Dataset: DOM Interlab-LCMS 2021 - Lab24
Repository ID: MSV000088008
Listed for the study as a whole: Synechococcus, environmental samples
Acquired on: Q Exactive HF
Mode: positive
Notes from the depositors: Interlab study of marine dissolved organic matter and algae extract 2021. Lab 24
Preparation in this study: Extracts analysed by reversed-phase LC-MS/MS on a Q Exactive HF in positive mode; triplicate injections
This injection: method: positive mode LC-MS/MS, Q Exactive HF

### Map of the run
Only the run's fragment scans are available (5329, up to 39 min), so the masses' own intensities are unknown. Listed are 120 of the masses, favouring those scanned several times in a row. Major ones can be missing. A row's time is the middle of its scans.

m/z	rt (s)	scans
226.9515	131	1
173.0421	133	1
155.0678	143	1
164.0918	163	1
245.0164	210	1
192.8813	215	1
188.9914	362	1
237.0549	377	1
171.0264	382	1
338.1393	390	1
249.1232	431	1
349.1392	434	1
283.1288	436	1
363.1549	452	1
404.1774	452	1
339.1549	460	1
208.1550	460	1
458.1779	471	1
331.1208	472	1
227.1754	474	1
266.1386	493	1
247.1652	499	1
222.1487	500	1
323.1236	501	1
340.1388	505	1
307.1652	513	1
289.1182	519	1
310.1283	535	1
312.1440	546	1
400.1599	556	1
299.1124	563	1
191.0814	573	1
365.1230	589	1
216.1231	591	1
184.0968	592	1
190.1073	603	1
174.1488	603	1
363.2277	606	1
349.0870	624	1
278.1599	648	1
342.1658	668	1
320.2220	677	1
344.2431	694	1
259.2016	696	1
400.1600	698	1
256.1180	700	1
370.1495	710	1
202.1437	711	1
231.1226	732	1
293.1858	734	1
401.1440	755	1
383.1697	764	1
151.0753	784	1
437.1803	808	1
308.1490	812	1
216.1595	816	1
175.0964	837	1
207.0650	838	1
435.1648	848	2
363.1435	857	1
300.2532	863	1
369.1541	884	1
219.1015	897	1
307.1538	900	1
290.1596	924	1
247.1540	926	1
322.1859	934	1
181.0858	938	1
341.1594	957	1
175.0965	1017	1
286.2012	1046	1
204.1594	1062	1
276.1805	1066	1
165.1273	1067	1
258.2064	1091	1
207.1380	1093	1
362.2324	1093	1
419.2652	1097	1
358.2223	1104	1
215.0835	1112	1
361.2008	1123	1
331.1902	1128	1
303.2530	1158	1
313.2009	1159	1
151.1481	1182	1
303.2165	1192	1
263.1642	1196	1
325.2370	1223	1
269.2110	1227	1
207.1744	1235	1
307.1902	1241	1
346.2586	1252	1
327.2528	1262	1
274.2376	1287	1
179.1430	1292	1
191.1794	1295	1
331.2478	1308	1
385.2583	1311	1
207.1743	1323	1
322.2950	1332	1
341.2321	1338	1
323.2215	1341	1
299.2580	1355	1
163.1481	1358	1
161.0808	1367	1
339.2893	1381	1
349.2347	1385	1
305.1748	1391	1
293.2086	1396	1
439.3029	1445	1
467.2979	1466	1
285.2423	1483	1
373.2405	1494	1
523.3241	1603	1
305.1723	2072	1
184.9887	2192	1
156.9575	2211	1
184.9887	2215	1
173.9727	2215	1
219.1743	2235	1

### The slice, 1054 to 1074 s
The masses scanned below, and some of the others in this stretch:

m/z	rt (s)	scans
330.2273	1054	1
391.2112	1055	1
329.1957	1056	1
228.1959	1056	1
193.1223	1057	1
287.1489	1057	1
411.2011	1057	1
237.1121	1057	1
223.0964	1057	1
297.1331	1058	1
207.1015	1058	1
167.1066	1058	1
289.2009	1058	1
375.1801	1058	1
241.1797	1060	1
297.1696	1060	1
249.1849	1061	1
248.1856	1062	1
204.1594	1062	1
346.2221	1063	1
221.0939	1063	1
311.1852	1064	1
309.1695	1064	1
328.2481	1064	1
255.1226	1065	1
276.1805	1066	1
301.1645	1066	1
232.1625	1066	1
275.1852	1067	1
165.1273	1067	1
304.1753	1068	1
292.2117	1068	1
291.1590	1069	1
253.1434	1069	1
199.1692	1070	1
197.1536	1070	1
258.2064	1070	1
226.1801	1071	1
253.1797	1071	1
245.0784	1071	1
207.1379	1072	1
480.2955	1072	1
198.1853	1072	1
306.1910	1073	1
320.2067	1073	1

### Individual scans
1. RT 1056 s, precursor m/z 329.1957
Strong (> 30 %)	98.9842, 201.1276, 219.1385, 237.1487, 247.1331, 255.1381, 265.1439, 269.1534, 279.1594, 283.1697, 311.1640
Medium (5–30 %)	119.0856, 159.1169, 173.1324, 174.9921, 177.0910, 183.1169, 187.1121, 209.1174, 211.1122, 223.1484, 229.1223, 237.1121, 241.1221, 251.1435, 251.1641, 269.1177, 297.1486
Reads as calcium adduct ion (CaC12H32N3O3Na+).

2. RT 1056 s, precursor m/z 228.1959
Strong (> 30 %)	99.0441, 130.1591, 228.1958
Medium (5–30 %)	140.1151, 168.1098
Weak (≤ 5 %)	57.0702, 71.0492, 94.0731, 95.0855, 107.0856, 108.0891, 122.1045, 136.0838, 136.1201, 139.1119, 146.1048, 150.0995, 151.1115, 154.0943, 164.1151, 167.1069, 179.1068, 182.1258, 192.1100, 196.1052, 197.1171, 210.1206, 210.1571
Tentative composition C13H26NO2+. The call may need more than this one scan.
Candidates for C13H25NO2 [M+H]+, with the chance of each:
- N-octyl-4-oxopentanamide, CCCCCCCCNC(=O)CCC(C)=O (25%)
- something else (75%)
Peak assignments:
- 99.0441 = C5H7O2+
- 130.1591 = C8H20N+
- 228.1958 = precursor

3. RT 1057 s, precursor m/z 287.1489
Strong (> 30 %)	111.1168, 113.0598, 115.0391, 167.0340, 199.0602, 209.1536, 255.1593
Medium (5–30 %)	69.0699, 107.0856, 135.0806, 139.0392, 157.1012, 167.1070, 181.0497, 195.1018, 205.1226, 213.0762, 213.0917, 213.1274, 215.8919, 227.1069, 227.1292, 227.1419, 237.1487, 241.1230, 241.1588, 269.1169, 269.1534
Ion C14H23O6+, likely [M+H]+ of C14H22O6; structure open.
Peak assignments:
- 69.0699 = C5H9+
- 107.0856 = C8H11+
- 111.1168 = C8H15+
- 113.0598 = C6H9O2+
- 115.0391 = C5H7O3+
- 135.0806 = C9H11O+
- 139.0392 = C7H7O3+
- 157.1012 = C12H13+
- 167.1070 = C10H15O2+
- 195.1018 = C11H15O3+
- 199.0602 = C9H11O5+
- 205.1226 = C13H17O2+
- 209.1536 = C13H21O2+
- 213.0762 = C10H13O5+

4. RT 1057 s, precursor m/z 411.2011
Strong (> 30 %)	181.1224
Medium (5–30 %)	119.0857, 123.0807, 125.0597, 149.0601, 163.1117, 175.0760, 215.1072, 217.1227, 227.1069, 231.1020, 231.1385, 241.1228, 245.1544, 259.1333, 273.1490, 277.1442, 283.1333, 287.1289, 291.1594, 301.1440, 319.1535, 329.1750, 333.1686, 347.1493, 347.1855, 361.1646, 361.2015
Ion C21H31O8+, likely [M+H]+ of C21H30O8; structure open.
Peak assignments:
- 119.0857 = C9H11+
- 123.0807 = C8H11O+
- 125.0597 = C7H9O2+
- 149.0601 = C9H9O2+
- 163.1117 = C11H15O+
- 175.0760 = C11H11O2+
- 181.1224 = C11H17O2+
- 215.1072 = C14H15O2+
- 217.1227 = C14H17O2+
- 231.1020 = C14H15O3+
- 231.1385 = C15H19O2+
- 245.1544 = C16H21O2+
- 259.1333 = C16H19O3+
- 273.1490 = C17H21O3+
- 277.1442 = C16H21O4+
- 283.1333 = C18H19O3+
- 291.1594 = C17H23O4+
- 301.1440 = C18H21O4+
- 319.1535 = C18H23O5+
- 329.1750 = C20H25O4+
- 347.1493 = C19H23O6+
- 347.1855 = C20H27O5+
- 361.1646 = C20H25O6+

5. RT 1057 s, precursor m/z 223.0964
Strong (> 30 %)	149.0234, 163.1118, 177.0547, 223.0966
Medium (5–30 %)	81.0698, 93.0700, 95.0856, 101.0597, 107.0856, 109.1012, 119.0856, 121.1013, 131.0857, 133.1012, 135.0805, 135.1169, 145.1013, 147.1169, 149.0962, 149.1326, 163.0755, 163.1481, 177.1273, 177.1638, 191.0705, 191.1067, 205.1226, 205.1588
Tentatively Diethyl phthalate, CCOC(=O)c1ccccc1C(=O)OCC or a related isomer (C12H14O4, [M+H]+).
Candidates for C12H14O4 [M+H]+, with the chance of each:
- Diethyl phthalate, CCOC(=O)c1ccccc1C(=O)OCC (23%)
- something else (77%)
Peak assignments:
- 81.0698 = C6H9+
- 93.0700 = C7H9+
- 95.0856 = C7H11+
- 101.0597 = C5H9O2+
- 107.0856 = C8H11+
- 109.1012 = C8H13+
- 119.0856 = C9H11+
- 121.1013 = C9H13+
- 131.0857 = C10H11+
- 133.1012 = C10H13+
- 135.0805 = C9H11O+
- 135.1169 = C10H15+
- 145.1013 = C11H13+
- 149.0234 = C8H5O3+
- 149.0962 = C10H13O+
- 163.0755 = C10H11O2+
- 177.0547 = C10H9O3+
- 191.0705 = C11H11O3+
- 223.0966 = precursor

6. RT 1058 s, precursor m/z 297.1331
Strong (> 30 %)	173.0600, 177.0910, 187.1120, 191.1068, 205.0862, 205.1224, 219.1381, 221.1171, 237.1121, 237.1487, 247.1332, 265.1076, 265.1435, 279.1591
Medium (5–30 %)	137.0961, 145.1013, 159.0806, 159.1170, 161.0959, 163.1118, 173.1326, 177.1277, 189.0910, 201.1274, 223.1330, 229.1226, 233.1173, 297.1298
Ion C15H21O6+, likely [M+H]+ of C15H20O6; structure open.
Peak assignments:
- 137.0961 = C9H13O+
- 145.1013 = C11H13+
- 159.0806 = C11H11O+
- 159.1170 = C12H15+
- 161.0959 = C11H13O+
- 163.1118 = C11H15O+
- 173.1326 = C13H17+
- 177.0910 = C11H13O2+
- 177.1277 = C12H17O+
- 187.1120 = C13H15O+
- 189.0910 = C12H13O2+
- 191.1068 = C12H15O2+
- 201.1274 = C14H17O+
- 205.0862 = C12H13O3+
- 205.1224 = C13H17O2+
- 219.1381 = C14H19O2+
- 221.1171 = C13H17O3+
- 223.1330 = C13H19O3+
- 233.1173 = C14H17O3+
- 237.1121 = C13H17O4+
- 265.1076 = C14H17O5+

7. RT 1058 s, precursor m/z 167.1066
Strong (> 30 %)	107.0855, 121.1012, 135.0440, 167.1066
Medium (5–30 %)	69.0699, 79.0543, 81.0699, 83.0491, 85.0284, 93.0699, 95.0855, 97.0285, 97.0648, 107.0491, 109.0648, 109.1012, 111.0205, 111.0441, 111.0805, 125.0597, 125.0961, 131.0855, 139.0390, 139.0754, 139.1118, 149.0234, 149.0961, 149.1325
Ion C10H15O2+, likely [M+H]+ of C10H14O2; structure open.
Peak assignments:
- 69.0699 = C5H9+
- 79.0543 = C6H7+
- 81.0699 = C6H9+
- 83.0491 = C5H7O+
- 85.0284 = C4H5O2+
- 93.0699 = C7H9+
- 95.0855 = C7H11+
- 97.0285 = C5H5O2+
- 97.0648 = C6H9O+
- 107.0491 = C7H7O+
- 107.0855 = C8H11+
- 109.0648 = C7H9O+
- 109.1012 = C8H13+
- 111.0441 = C6H7O2+
- 111.0805 = C7H11O+
- 121.1012 = C9H13+
- 125.0597 = C7H9O2+
- 125.0961 = C8H13O+
- 131.0855 = C10H11+
- 139.0754 = C8H11O2+
- 139.1118 = C9H15O+
- 149.0961 = C10H13O+
- 167.1066 = precursor

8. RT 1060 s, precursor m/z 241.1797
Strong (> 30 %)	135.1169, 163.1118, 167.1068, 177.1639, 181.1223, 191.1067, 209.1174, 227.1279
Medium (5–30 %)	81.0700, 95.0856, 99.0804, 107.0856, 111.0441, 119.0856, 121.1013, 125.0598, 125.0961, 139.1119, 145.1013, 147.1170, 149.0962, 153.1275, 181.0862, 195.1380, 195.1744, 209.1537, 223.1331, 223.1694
Ion formula C14H25O3+; adduct and structure open.
Peak assignments:
- 81.0700 = C6H9+
- 95.0856 = C7H11+
- 99.0804 = C6H11O+
- 107.0856 = C8H11+
- 111.0441 = C6H7O2+
- 119.0856 = C9H11+
- 121.1013 = C9H13+
- 125.0598 = C7H9O2+
- 125.0961 = C8H13O+
- 135.1169 = C10H15+
- 139.1119 = C9H15O+
- 145.1013 = C11H13+
- 147.1170 = C11H15+
- 153.1275 = C10H17O+
- 163.1118 = C11H15O+
- 167.1068 = C10H15O2+
- 177.1639 = C13H21+
- 181.1223 = C11H17O2+
- 195.1380 = C12H19O2+
- 195.1744 = C13H23O+
- 209.1537 = C13H21O2+
- 223.1694 = C14H23O2+

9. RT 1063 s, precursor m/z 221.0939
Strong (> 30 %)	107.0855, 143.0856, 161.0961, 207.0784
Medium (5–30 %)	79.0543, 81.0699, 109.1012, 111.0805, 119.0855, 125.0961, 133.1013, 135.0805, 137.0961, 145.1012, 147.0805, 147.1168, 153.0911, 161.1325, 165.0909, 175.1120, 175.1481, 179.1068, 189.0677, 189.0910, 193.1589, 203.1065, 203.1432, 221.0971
Ion C10H18ClO3+, likely [M+H]+ of C10H17ClO3; structure open.
Candidates for C10H17ClO3 [M+H]+, with the chance of each:
- methyl 9-chloro-9-oxononanoate, COC(=O)CCCCCCCC(=O)Cl (6%)
- COC(=O)CCCCCCC(=O)CCl (in silico) (5%)
- something else (89%)
Peak assignments:
- 79.0543 = C6H7+
- 81.0699 = C6H9+
- 107.0855 = C8H11+
- 109.1012 = C8H13+
- 111.0805 = C7H11O+
- 119.0855 = C9H11+
- 125.0961 = C8H13O+
- 133.1013 = C10H13+
- 135.0805 = C9H11O+
- 137.0961 = C9H13O+
- 153.0911 = C9H13O2+
- 189.0677 = C9H14ClO2+
- 207.0784 = C9H16ClO3+

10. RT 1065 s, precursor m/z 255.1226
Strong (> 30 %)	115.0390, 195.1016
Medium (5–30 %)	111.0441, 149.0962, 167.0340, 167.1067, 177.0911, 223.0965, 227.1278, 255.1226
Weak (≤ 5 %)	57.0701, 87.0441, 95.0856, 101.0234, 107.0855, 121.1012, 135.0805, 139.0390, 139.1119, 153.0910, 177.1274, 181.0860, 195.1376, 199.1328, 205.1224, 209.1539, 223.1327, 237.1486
Ion C13H19O5+, likely [M+H]+ of C13H18O5; structure open.
Peak assignments:
- 111.0441 = C6H7O2+
- 115.0390 = C5H7O3+
- 149.0962 = C10H13O+
- 167.0340 = C8H7O4+
- 167.1067 = C10H15O2+
- 177.0911 = C11H13O2+
- 195.1016 = C11H15O3+
- 223.0965 = C12H15O4+
- 227.1278 = C12H19O4+
- 255.1226 = precursor

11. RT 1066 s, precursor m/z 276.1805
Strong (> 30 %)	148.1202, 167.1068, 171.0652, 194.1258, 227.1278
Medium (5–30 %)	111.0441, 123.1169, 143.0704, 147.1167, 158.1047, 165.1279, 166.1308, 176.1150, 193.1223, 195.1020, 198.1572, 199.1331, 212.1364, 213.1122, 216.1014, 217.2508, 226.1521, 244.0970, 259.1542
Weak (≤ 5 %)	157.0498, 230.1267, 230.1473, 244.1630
Ion C13H26NO5+, likely [M+NH4]+ of C13H22O5; structure open.

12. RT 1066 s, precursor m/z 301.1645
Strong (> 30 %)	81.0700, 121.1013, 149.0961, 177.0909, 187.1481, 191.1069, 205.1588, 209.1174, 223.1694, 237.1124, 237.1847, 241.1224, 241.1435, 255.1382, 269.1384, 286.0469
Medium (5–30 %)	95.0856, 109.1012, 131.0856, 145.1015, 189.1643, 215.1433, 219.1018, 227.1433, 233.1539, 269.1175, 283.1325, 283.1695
Ion C15H25O6+, likely [M+H]+ of C15H24O6; structure open.
Peak assignments:
- 81.0700 = C6H9+
- 95.0856 = C7H11+
- 109.1012 = C8H13+
- 121.1013 = C9H13+
- 131.0856 = C10H11+
- 145.1015 = C11H13+
- 149.0961 = C10H13O+
- 187.1481 = C14H19+
- 189.1643 = C14H21+
- 191.1069 = C12H15O2+
- 205.1588 = C14H21O+
- 209.1174 = C12H17O3+
- 219.1018 = C13H15O3+
- 223.1694 = C14H23O2+
- 237.1124 = C13H17O4+
- 241.1435 = C13H21O4+
- 269.1384 = C14H21O5+

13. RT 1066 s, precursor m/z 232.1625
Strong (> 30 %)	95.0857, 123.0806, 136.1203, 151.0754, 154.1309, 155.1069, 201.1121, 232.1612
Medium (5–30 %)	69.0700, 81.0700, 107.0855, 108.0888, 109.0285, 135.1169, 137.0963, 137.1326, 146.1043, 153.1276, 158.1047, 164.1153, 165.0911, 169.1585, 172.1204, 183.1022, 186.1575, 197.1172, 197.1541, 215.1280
Neutral losses: CH2O2 to 186.1575. No formula scored well. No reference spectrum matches.

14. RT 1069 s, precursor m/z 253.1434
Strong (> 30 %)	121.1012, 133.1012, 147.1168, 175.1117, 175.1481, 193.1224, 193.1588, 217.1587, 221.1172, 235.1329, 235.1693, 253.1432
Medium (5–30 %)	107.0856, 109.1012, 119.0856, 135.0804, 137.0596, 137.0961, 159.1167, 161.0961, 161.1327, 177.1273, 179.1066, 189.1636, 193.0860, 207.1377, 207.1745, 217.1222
Ion C14H21O4+, likely [M+H]+ of C14H20O4; structure open.
Peak assignments:
- 107.0856 = C8H11+
- 109.1012 = C8H13+
- 119.0856 = C9H11+
- 121.1012 = C9H13+
- 133.1012 = C10H13+
- 135.0804 = C9H11O+
- 137.0596 = C8H9O2+
- 137.0961 = C9H13O+
- 147.1168 = C11H15+
- 159.1167 = C12H15+
- 161.0961 = C11H13O+
- 161.1327 = C12H17+
- 175.1117 = C12H15O+
- 175.1481 = C13H19+
- 177.1273 = C12H17O+
- 179.1066 = C11H15O2+
- 193.0860 = C11H13O3+
- 193.1224 = C12H17O2+
- 207.1377 = C13H19O2+
- 217.1222 = C14H17O2+
- 221.1172 = C13H17O3+
- 235.1329 = C14H19O3+
- 253.1432 = precursor

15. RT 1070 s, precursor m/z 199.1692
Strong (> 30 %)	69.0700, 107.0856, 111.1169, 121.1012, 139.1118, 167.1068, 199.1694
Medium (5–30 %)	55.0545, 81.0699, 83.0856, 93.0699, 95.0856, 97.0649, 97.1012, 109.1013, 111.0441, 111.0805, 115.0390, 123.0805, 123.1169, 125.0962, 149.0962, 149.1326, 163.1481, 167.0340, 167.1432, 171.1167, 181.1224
Ion C12H23O2+, likely [M+H]+ of C12H22O2; structure open.
Peak assignments:
- 55.0545 = C4H7+
- 69.0700 = C5H9+
- 81.0699 = C6H9+
- 83.0856 = C6H11+
- 93.0699 = C7H9+
- 95.0856 = C7H11+
- 97.0649 = C6H9O+
- 97.1012 = C7H13+
- 107.0856 = C8H11+
- 109.1013 = C8H13+
- 111.0805 = C7H11O+
- 111.1169 = C8H15+
- 121.1012 = C9H13+
- 123.1169 = C9H15+
- 125.0962 = C8H13O+
- 139.1118 = C9H15O+
- 149.1326 = C11H17+
- 163.1481 = C12H19+
- 167.1432 = C11H19O+
- 199.1694 = precursor

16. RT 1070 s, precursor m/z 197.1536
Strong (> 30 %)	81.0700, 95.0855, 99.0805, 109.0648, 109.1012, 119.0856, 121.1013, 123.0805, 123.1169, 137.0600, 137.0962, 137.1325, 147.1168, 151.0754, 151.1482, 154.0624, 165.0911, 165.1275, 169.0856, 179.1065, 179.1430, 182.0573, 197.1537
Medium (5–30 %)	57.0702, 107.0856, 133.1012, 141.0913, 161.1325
Ion formula C12H21O2+; adduct and structure open.
Peak assignments:
- 57.0702 = C4H9+
- 81.0700 = C6H9+
- 95.0855 = C7H11+
- 99.0805 = C6H11O+
- 107.0856 = C8H11+
- 109.0648 = C7H9O+
- 109.1012 = C8H13+
- 119.0856 = C9H11+
- 121.1013 = C9H13+
- 123.0805 = C8H11O+
- 123.1169 = C9H15+
- 133.1012 = C10H13+
- 137.0962 = C9H13O+
- 137.1325 = C10H17+
- 141.0913 = C8H13O2+
- 147.1168 = C11H15+
- 151.1482 = C11H19+
- 161.1325 = C12H17+
- 165.1275 = C11H17O+
- 179.1430 = C12H19O+
- 197.1537 = precursor

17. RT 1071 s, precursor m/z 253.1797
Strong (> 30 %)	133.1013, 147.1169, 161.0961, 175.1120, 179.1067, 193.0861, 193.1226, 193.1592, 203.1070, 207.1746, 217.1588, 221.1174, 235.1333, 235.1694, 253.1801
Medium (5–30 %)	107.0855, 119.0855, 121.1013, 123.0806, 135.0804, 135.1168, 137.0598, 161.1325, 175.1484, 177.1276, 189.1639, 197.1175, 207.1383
Ion C15H25O3+, likely [M+H]+ of C15H24O3; structure open.
Peak assignments:
- 107.0855 = C8H11+
- 119.0855 = C9H11+
- 121.1013 = C9H13+
- 123.0806 = C8H11O+
- 133.1013 = C10H13+
- 135.0804 = C9H11O+
- 135.1168 = C10H15+
- 137.0598 = C8H9O2+
- 147.1169 = C11H15+
- 161.1325 = C12H17+
- 175.1120 = C12H15O+
- 175.1484 = C13H19+
- 177.1276 = C12H17O+
- 179.1067 = C11H15O2+
- 189.1639 = C14H21+
- 193.1226 = C12H17O2+
- 193.1592 = C13H21O+
- 197.1175 = C11H17O3+
- 207.1383 = C13H19O2+
- 207.1746 = C14H23O+
- 217.1588 = C15H21O+
- 235.1694 = C15H23O2+
- 253.1801 = precursor

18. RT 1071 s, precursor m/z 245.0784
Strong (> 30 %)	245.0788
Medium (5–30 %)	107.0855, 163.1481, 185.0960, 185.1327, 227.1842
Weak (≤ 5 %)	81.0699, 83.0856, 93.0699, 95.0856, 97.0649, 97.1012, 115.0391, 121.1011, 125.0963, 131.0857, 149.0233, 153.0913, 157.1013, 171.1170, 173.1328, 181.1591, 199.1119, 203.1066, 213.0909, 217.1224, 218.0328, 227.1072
Tentative composition C12H14NaO4+. A better scan would help confirm this.

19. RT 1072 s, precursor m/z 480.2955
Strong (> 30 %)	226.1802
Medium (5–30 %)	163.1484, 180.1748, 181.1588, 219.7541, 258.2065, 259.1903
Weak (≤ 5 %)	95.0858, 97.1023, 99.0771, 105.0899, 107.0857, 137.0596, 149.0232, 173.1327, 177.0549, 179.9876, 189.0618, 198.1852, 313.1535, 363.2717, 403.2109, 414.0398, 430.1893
Tentative composition C26H42NO7+.
Peak assignments:
- 95.0858 = C7H11+
- 107.0857 = C8H11+
- 149.0232 = C8H5O3+
- 163.1484 = C12H19+
- 173.1327 = C13H17+
- 177.0549 = C10H9O3+
- 180.1748 = C12H22N+
- 181.1588 = C12H21O+
- 226.1802 = C13H24NO2+
- 258.2065 = C14H28NO3+
- 259.1903 = C14H27O4+

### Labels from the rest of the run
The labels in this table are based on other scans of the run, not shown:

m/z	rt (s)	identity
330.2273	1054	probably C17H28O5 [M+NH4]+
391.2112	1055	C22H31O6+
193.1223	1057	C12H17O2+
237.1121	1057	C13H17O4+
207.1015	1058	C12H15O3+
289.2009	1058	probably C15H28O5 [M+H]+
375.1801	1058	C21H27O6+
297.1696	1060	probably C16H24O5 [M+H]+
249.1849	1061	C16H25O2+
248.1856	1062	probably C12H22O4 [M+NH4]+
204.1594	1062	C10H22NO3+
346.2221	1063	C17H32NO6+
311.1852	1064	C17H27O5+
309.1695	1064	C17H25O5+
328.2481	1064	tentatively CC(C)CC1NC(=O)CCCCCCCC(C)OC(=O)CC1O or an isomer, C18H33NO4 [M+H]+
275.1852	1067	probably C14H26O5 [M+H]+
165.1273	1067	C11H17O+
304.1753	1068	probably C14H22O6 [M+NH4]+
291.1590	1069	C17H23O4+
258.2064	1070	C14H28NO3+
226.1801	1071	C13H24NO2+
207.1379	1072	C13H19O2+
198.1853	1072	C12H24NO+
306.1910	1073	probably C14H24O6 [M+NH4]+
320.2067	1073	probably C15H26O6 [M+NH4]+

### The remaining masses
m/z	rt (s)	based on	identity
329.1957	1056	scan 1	probably a calcium adduct ion
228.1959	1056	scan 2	tentatively C13H26NO2+
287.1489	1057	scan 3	probably C14H22O6 [M+H]+
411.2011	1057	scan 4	probably C21H30O8 [M+H]+
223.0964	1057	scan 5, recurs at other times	tentatively Diethyl phthalate or an isomer, C12H14O4 [M+H]+, usually a lab contaminant (perhaps background, or a peak's tail)
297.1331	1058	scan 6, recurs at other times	probably C15H20O6 [M+H]+ (perhaps background, or a peak's tail)
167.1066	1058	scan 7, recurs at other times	probably C10H14O2 [M+H]+ (perhaps background, or a peak's tail)
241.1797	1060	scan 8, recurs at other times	C14H25O3+ (perhaps background, or a peak's tail)
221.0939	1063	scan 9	probably C10H17ClO3 [M+H]+
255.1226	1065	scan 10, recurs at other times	probably C13H18O5 [M+H]+ (perhaps background, or a peak's tail)
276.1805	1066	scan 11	probably C13H22O5 [M+NH4]+
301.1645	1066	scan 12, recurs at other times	probably C15H24O6 [M+H]+ (perhaps background, or a peak's tail)
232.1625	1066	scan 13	unlabelled
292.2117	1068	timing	probably [M+NH4]+ of the molecule that gives 275.1852 (C14H26O5)
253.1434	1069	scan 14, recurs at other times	probably C14H20O4 [M+H]+ (perhaps background, or a peak's tail)
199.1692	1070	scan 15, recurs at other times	probably C12H22O2 [M+H]+ (perhaps background, or a peak's tail)
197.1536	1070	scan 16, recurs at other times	C12H21O2+ (perhaps background, or a peak's tail)
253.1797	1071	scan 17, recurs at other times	probably C15H24O3 [M+H]+ (perhaps background, or a peak's tail)
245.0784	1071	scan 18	tentatively C12H14NaO4+
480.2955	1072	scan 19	tentatively C26H42NO7+

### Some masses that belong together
- At 1067 s, 2 masses probably come from one molecule, C14H26O5: 275.1852 [M+H]+ and 292.2117 [M+NH4]+.